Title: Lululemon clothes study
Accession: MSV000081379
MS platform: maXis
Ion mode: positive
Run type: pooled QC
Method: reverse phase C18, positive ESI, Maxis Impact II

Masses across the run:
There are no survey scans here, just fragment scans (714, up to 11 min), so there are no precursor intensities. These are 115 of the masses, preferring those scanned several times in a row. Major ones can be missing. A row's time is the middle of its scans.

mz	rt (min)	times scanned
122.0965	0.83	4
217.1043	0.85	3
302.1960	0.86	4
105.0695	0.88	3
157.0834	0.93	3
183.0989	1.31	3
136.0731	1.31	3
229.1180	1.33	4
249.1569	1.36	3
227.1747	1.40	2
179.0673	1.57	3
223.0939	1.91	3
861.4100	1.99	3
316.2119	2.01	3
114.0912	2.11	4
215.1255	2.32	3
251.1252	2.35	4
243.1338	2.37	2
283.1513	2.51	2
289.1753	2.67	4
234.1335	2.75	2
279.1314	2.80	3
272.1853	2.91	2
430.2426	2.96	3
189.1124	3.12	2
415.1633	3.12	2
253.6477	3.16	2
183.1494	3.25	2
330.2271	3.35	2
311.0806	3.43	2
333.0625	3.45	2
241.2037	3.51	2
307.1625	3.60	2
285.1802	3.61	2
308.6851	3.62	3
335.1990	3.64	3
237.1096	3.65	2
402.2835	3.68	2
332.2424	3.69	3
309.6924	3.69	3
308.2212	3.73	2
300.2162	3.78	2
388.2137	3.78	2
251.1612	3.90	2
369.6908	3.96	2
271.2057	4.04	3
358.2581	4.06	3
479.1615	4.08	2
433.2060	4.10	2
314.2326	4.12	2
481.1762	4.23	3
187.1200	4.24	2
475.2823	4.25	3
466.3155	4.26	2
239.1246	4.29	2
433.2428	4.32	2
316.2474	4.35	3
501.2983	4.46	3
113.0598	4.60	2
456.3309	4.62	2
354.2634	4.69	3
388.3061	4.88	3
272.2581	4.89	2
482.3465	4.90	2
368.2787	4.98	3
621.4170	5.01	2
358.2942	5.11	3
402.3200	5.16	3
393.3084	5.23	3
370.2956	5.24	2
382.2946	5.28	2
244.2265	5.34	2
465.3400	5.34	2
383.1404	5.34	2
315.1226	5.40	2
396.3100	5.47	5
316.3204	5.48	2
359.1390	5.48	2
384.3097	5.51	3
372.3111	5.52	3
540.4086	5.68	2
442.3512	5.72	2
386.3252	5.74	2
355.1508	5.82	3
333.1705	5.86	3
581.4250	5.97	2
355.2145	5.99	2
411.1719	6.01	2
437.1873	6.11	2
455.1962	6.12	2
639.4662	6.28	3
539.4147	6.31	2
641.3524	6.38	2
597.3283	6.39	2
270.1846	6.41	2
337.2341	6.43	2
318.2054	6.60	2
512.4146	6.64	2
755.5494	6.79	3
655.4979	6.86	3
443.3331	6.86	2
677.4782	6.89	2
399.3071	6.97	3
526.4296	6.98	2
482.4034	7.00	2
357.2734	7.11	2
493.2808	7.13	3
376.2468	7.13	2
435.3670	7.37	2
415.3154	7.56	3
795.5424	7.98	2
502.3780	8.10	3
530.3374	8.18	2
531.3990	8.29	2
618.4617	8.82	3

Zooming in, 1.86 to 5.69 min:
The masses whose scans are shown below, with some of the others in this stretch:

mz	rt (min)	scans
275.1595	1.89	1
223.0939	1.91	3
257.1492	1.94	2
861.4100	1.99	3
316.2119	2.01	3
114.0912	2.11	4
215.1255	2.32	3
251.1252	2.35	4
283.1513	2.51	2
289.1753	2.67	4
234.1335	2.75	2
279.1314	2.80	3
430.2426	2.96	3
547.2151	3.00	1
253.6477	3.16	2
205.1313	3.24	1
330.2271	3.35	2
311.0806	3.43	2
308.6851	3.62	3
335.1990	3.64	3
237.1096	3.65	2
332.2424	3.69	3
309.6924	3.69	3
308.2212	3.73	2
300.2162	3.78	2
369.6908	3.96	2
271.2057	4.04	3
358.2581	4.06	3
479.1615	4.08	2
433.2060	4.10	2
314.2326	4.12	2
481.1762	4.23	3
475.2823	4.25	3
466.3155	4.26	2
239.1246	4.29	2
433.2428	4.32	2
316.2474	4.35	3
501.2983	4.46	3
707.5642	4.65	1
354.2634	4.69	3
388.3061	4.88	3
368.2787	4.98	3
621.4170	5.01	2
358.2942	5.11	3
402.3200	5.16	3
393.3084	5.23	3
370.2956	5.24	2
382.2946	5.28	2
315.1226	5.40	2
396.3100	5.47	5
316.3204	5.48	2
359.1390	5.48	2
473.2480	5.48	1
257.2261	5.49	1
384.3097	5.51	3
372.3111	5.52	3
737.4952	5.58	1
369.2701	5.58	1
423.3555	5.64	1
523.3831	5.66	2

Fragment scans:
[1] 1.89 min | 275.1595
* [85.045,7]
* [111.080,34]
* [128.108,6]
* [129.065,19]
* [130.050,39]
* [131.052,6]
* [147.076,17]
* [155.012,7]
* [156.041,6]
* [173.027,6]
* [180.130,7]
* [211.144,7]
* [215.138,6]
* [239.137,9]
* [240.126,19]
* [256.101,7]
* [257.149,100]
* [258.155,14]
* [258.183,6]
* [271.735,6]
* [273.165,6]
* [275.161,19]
[M+H]+ of C12H22N2O5; best candidate, uncertain: N(2)-(3-hydroxy-3-methylhexanoyl)-glutamine, CCCC(C)(O)CC(=O)NC(CCC(N)=O)C(=O)O. Likely class: Carboxylic acids and derivatives.
Annotated peaks: 111.080: C7H11O+; 128.108: C7H14NO+; 129.065: C5H9N2O2+; 130.050: C5H8NO3+; 147.076: C5H11N2O3+; 211.144: C11H19N2O2+; 215.138: C10H19N2O3+; 239.137: C12H19N2O3+; 240.126: C12H18NO4+; 257.149: C12H21N2O4+; 275.161: C12H23N2O5+ precursor
Chance of each structure for C12H22N2O5 [M+H]+: N(2)-(3-hydroxy-3-methylhexanoyl)-glutamine, CCCC(C)(O)CC(=O)NC(CCC(N)=O)C(=O)O: 0.56; not listed: 0.44

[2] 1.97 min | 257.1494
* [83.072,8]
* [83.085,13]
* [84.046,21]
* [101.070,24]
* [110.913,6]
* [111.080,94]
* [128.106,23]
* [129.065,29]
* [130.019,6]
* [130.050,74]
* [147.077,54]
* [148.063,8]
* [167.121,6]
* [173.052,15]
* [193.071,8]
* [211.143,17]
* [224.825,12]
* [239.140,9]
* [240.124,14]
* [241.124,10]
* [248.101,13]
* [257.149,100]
Appears at about the same time as scan 1, and together they fit one molecule, C12H22N2O5, as [M+H]+ there and [M+H-H2O]+ here. The ion is then C12H21N2O4+.
Annotated peaks: 83.085: C6H11+; 84.046: C4H6NO+; 101.070: C4H9N2O+; 111.080: C7H11O+; 128.106: C7H14NO+; 129.065: C5H9N2O2+; 130.050: C5H8NO3+; 147.077: C5H11N2O3+; 211.143: C11H19N2O2+; 239.140: C12H19N2O3+; 240.124: C12H18NO4+; 257.149: C12H21N2O4+ precursor

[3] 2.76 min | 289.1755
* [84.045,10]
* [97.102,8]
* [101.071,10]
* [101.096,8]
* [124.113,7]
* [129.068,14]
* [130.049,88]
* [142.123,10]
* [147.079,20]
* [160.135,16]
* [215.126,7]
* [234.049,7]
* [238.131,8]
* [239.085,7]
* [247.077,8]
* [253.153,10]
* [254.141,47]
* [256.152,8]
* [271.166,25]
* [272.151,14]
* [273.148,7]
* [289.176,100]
C13H25N2O5+; most likely C13H24N2O5 as [M+H]+. No structure assigned.
Annotated peaks: 84.045: C4H6NO+; 97.102: C7H13+; 101.071: C4H9N2O+; 101.096: C6H13O+; 124.113: C8H14N+; 129.068: C10H9+; 130.049: C5H8NO3+; 142.123: C8H16NO+; 160.135: C8H18NO2+; 215.126: C11H19O4+; 253.153: C13H21N2O3+; 254.141: C13H20NO4+; 271.166: C13H23N2O4+; 272.151: C13H22NO5+; 289.176: C13H25N2O5+ precursor
Chance of each structure for C13H24N2O5 [M+H]+: 5-amino-2-(3-hydroxyoctanoylamino)-5-oxopentanoic acid, CCCCCC(O)CC(=O)NC(CCC(N)=O)C(=O)O (in silico): 0.18; CCCCC(C)(O)CC(=O)NC(CCC(N)=O)C(=O)O: 0.06; not listed: 0.76

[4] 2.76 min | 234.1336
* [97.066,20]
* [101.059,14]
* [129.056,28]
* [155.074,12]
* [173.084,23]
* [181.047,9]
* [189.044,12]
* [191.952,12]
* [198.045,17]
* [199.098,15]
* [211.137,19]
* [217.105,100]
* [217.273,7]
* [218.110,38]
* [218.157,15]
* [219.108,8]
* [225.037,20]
Ion formula C10H20NO5+; adduct and structure open.
Annotated peaks: 97.066: C6H9O+; 101.059: C5H9O2+; 129.056: C6H9O3+; 199.098: C10H15O4+; 217.105: C10H17O5+

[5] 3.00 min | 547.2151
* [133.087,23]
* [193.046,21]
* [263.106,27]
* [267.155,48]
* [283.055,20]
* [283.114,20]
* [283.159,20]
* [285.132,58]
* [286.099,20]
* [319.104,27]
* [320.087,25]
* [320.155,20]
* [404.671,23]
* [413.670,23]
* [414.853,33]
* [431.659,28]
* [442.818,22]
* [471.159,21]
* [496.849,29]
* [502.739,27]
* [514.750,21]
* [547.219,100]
C26H36NaO11+; most likely C26H36O11 as [M+Na]+. No structure assigned. This ion alone may not settle the call.
Annotated peaks: 133.087: C6H13O3+; 193.046: C8H10NaO4+; 267.155: C13H24NaO4+; 471.159: C23H28NaO9+; 547.219: C26H36NaO11+ precursor

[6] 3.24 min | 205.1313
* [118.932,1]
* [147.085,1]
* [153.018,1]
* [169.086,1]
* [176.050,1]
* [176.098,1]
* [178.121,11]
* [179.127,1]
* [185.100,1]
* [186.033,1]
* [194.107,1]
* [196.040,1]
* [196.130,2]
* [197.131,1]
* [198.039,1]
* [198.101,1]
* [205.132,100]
C10H18N2NaO+; most likely C10H18N2O as [M+Na]+. No structure assigned. This ion alone may not settle the call.
Annotated peaks: 178.121: C9H17NNaO+; 205.132: C10H18N2NaO+ precursor

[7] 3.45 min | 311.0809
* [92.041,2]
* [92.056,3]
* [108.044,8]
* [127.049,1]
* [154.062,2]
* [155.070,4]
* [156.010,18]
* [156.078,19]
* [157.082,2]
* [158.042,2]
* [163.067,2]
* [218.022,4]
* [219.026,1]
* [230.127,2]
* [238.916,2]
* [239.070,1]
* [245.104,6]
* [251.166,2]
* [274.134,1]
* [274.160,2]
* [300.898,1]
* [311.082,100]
Formula C12H14N4O4S, ion [M+H]+. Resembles Sulfadimethoxine (COc1cc(NS(=O)(=O)c2ccc(N)cc2)nc(OC)n1) but not peak for peak; possibly an isomer. The isomer Sulfadoxine (COc1ncnc(NS(=O)(=O)c2ccc(N)cc2)c1OC) fits about as well.
Annotated peaks: 108.044: C6H6NO+; 127.049: C5H7N2O2+; 154.062: C6H8N3O2+; 155.070: C8H11O3+; 156.078: C6H10N3O2+; 218.022: C6H8N3O4S+; 245.104: C12H13N4O2+; 311.082: C12H15N4O4S+ precursor

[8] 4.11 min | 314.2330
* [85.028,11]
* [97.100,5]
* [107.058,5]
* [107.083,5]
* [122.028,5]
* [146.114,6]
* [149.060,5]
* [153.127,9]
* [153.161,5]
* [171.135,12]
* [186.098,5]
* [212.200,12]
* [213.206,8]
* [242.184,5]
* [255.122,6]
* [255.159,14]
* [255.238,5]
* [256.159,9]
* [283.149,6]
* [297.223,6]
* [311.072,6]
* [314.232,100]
[M+H]+ of CAR 10:1, C17H31NO4 (rule-based lipid annotation).
Annotated peaks: 85.028: C4H5O2+; 97.100: C7H13+; 149.060: C9H9O2+; 153.127: C10H17O+; 212.200: C13H26NO+; 255.159: C14H23O4+; 314.232: C17H32NO4+ precursor

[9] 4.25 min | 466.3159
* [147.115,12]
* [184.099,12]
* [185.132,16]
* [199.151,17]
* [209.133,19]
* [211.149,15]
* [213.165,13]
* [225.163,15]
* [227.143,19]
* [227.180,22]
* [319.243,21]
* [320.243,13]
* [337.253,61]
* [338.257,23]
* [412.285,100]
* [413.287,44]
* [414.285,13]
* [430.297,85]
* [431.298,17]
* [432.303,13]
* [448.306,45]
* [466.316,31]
Formula C26H43NO6, ion [M+H]+. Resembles glycocholic acid (CC(CCC(=O)NCC(=O)O)C1CCC2C3C(O)CC4CC(O)CCC4(C)C3CC(O)C12C) but not peak for peak; possibly an isomer.
Annotated peaks: 185.132: C14H17+; 209.133: C16H17+; 211.149: C16H19+; 213.165: C16H21+; 225.163: C17H21+; 227.143: C16H19O+; 227.180: C17H23+; 319.243: C24H31+; 320.243: C16H34NO5+; 337.253: C24H33O+; 412.285: C26H38NO3+; 430.297: C26H40NO4+; 448.306: C26H42NO5+; 466.316: C26H44NO6+ precursor

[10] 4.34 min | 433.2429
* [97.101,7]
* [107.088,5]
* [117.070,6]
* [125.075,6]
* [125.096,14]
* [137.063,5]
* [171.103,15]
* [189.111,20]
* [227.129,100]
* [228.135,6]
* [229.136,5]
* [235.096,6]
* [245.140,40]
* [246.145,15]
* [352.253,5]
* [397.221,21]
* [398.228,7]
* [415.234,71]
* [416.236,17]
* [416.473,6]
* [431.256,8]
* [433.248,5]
Best ion formula, uncertain: C21H37O9+.
Annotated peaks: 97.101: C7H13+; 117.070: C9H9+; 125.096: C8H13O+; 171.103: C9H15O3+; 189.111: C9H17O4+; 227.129: C12H19O4+; 235.096: C13H15O4+; 245.140: C12H21O5+; 397.221: C21H33O7+; 415.234: C21H35O8+; 433.248: C21H37O9+ precursor

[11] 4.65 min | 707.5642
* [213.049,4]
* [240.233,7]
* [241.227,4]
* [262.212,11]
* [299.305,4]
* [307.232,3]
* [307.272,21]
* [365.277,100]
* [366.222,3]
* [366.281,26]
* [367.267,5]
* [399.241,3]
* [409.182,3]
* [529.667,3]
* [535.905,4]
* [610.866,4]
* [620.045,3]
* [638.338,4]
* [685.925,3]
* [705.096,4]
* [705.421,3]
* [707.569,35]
Ion formula C38H76N4NaO6+; adduct and structure open. Likely class: Carboxylic acids and derivatives.
Annotated peaks: 240.233: C15H30NO+; 299.305: C18H39N2O+; 707.569: C38H76N4NaO6+ precursor

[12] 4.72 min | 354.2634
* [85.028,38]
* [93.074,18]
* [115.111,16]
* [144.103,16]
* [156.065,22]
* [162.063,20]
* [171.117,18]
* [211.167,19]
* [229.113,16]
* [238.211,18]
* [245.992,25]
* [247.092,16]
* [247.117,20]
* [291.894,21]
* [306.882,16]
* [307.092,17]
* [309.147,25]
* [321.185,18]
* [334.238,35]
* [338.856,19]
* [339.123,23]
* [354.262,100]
Lipid: CAR 13:2 (C20H35NO4, [M+H]+). The chain is known only by its carbons and double bonds.
Annotated peaks: 85.028: C4H5O2+; 115.111: C7H15O+; 144.103: C7H14NO2+; 156.065: C7H10NO3+; 171.117: C13H15+; 354.262: C20H36NO4+ precursor

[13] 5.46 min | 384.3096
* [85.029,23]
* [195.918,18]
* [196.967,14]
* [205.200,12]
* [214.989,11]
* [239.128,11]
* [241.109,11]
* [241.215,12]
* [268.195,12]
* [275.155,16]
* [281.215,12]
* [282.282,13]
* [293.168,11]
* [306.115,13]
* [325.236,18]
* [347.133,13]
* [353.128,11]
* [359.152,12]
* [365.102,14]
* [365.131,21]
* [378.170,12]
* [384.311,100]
Best ion formula, uncertain: C22H42NO4+. Much of the strong signal is not assigned to this ion.

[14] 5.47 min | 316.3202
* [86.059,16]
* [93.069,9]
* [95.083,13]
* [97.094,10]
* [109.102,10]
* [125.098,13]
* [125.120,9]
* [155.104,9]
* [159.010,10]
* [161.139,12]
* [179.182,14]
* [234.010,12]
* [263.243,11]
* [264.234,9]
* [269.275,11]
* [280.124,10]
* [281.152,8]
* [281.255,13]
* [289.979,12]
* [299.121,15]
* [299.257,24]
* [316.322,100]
Best ion formula, uncertain: C19H42NO2+. This scan alone may not settle the call. Much of the strong signal is not assigned to this ion.

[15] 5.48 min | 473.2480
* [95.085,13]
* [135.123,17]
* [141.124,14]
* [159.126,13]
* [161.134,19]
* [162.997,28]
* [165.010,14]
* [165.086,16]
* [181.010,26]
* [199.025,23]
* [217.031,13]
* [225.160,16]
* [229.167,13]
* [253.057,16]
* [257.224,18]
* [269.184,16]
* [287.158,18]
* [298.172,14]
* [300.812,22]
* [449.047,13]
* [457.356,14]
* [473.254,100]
Best ion formula, uncertain: C25H38NaO7+. This scan alone may not settle the call. Much of the strong signal is not assigned to this ion.

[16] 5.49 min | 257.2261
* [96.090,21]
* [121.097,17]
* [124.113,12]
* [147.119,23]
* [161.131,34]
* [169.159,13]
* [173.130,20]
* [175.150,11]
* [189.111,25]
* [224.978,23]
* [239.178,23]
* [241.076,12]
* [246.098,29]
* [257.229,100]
Best ion formula, uncertain: C19H29+. This scan alone may not settle the call. Much of the strong signal is not assigned to this ion.

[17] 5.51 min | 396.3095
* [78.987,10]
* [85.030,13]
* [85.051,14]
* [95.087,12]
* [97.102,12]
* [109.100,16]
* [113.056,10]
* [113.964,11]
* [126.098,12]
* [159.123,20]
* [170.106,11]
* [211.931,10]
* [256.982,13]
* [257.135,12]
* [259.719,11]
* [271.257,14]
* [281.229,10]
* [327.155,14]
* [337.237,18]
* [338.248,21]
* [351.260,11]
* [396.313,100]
Best ion formula, uncertain: C23H42NO4+.

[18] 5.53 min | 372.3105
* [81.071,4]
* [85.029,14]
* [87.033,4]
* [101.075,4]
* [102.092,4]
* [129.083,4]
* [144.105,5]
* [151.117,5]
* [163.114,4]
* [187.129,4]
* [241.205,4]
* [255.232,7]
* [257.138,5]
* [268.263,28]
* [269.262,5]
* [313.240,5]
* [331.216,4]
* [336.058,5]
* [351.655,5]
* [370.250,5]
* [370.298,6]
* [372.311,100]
Best ion formula, uncertain: C21H42NO4+.

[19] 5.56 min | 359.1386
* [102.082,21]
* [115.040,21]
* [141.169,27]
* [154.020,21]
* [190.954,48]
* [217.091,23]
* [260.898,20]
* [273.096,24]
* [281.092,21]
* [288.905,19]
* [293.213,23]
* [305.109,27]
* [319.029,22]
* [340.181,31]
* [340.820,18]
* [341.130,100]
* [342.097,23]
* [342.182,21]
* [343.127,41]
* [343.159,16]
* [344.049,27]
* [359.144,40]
Losses from the precursor: H2O to 341.130, 3 H2O to 305.109, C6H6 to 281.092. Formula: undetermined. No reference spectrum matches.

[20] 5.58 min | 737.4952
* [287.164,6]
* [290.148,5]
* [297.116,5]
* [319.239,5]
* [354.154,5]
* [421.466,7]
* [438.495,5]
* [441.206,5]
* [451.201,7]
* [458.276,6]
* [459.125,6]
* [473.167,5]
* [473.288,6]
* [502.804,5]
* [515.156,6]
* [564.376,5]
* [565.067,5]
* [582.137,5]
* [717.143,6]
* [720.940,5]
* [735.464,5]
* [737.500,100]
Ion formula C36H74NaO13+; adduct and structure open. This ion alone may not settle the call.

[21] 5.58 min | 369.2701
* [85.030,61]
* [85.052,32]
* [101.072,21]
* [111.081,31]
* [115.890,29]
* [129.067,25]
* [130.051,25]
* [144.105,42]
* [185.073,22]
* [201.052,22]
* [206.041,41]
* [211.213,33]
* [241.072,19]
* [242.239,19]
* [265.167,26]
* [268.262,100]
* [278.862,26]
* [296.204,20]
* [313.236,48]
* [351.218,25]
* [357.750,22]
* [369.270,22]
Best ion formula, uncertain: C20H37N2O4+. This scan alone may not settle the call.

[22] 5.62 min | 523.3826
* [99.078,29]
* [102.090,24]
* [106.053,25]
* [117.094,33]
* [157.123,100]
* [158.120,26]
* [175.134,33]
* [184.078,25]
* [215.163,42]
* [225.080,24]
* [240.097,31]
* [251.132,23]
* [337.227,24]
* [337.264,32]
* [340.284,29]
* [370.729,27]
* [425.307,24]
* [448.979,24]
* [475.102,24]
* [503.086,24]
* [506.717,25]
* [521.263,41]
Best ion formula, uncertain: C27H55O9+. This scan alone may not settle the call. Much of the strong signal is not assigned to this ion.

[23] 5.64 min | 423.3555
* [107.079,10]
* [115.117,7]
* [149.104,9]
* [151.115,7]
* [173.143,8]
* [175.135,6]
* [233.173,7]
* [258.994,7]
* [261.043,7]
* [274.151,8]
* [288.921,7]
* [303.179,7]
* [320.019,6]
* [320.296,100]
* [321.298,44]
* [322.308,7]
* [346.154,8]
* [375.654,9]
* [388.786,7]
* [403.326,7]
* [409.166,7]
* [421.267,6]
Best ion formula, uncertain: C25H47N2O3+. This scan alone may not settle the call.
Annotated peaks: 175.135: C9H19O3+; 320.296: C21H38NO+; 322.308: C21H40NO+
Chance of each structure: CCCCCCC(O)CC=CCCCCCCCC(=O)NCCC[N+](C)(C)CC(=O)[O-] as [M+H-H2O]+: 0.24; CCCCCC=CCC=CCCCCCCCC(=O)NCCC[N+](C)(C)CC(=O)[O-] as [M+H]+: 0.03; not listed: 0.73

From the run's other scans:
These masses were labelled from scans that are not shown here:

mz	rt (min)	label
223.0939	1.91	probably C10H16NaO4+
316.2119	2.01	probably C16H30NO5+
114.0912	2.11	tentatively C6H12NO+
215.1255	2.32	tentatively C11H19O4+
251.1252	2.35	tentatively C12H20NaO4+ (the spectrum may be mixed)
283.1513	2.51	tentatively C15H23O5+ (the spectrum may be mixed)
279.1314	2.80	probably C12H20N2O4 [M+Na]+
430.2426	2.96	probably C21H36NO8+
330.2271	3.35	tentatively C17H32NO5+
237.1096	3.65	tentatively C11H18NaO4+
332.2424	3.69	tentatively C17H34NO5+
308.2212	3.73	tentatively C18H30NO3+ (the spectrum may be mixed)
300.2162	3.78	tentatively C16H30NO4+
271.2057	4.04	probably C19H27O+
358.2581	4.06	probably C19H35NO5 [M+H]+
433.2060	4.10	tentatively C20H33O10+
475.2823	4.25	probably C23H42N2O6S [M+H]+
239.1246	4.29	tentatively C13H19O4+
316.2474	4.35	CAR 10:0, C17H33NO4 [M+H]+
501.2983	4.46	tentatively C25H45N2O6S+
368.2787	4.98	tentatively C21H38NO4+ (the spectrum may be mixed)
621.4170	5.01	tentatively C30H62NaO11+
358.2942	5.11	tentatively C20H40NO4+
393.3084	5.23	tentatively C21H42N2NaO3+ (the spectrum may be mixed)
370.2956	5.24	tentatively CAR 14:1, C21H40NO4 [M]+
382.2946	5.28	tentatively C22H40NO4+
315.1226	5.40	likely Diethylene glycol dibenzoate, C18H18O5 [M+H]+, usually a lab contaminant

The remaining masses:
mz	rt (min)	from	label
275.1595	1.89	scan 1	tentatively N(2)-(3-hydroxy-3-methylhexanoyl)-glutamine, C12H22N2O5 [M+H]+
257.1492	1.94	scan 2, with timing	probably [M+H-H2O]+ of the molecule that gives 275.1595 (tentatively N(2)-(3-hydroxy-3-methylhexanoyl)-glutamine)
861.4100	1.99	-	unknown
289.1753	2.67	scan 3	probably C13H24N2O5 [M+H]+
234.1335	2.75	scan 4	C10H20NO5+
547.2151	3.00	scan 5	probably C26H36O11 [M+Na]+
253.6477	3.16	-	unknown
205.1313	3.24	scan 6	probably C10H18N2O [M+Na]+
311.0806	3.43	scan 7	tentatively Sulfadimethoxine or an isomer, C12H14N4O4S [M+H]+, often an added standard
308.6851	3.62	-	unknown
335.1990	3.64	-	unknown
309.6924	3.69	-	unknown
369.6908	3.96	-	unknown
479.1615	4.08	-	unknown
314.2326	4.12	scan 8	CAR 10:1, C17H31NO4 [M+H]+
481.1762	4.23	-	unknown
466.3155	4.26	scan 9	tentatively glycocholic acid or an isomer, C26H43NO6 [M+H]+
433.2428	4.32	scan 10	tentatively C21H37O9+
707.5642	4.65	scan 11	C38H76N4NaO6+
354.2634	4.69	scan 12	CAR 13:2, C20H35NO4 [M+H]+
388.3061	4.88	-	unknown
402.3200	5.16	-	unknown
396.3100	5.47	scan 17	tentatively C23H42NO4+
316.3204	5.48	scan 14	tentatively C19H42NO2+ (the spectrum may be mixed)
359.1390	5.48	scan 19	unknown
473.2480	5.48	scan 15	tentatively C25H38NaO7+ (the spectrum may be mixed)
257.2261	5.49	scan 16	tentatively C19H29+ (the spectrum may be mixed)
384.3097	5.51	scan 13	tentatively C22H42NO4+ (the spectrum may be mixed)
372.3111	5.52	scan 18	tentatively C21H42NO4+
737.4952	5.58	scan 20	probably C36H74NaO13+
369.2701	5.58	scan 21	tentatively C20H37N2O4+
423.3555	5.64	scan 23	tentatively C25H47N2O3+
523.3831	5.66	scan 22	tentatively C27H55O9+ (the spectrum may be mixed)

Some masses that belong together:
- At 1.89 min, 2 masses probably come from one molecule, tentatively N(2)-(3-hydroxy-3-methylhexanoyl)-glutamine (C12H22N2O5): 275.1595 [M+H]+ and 257.1492 [M+H-H2O]+.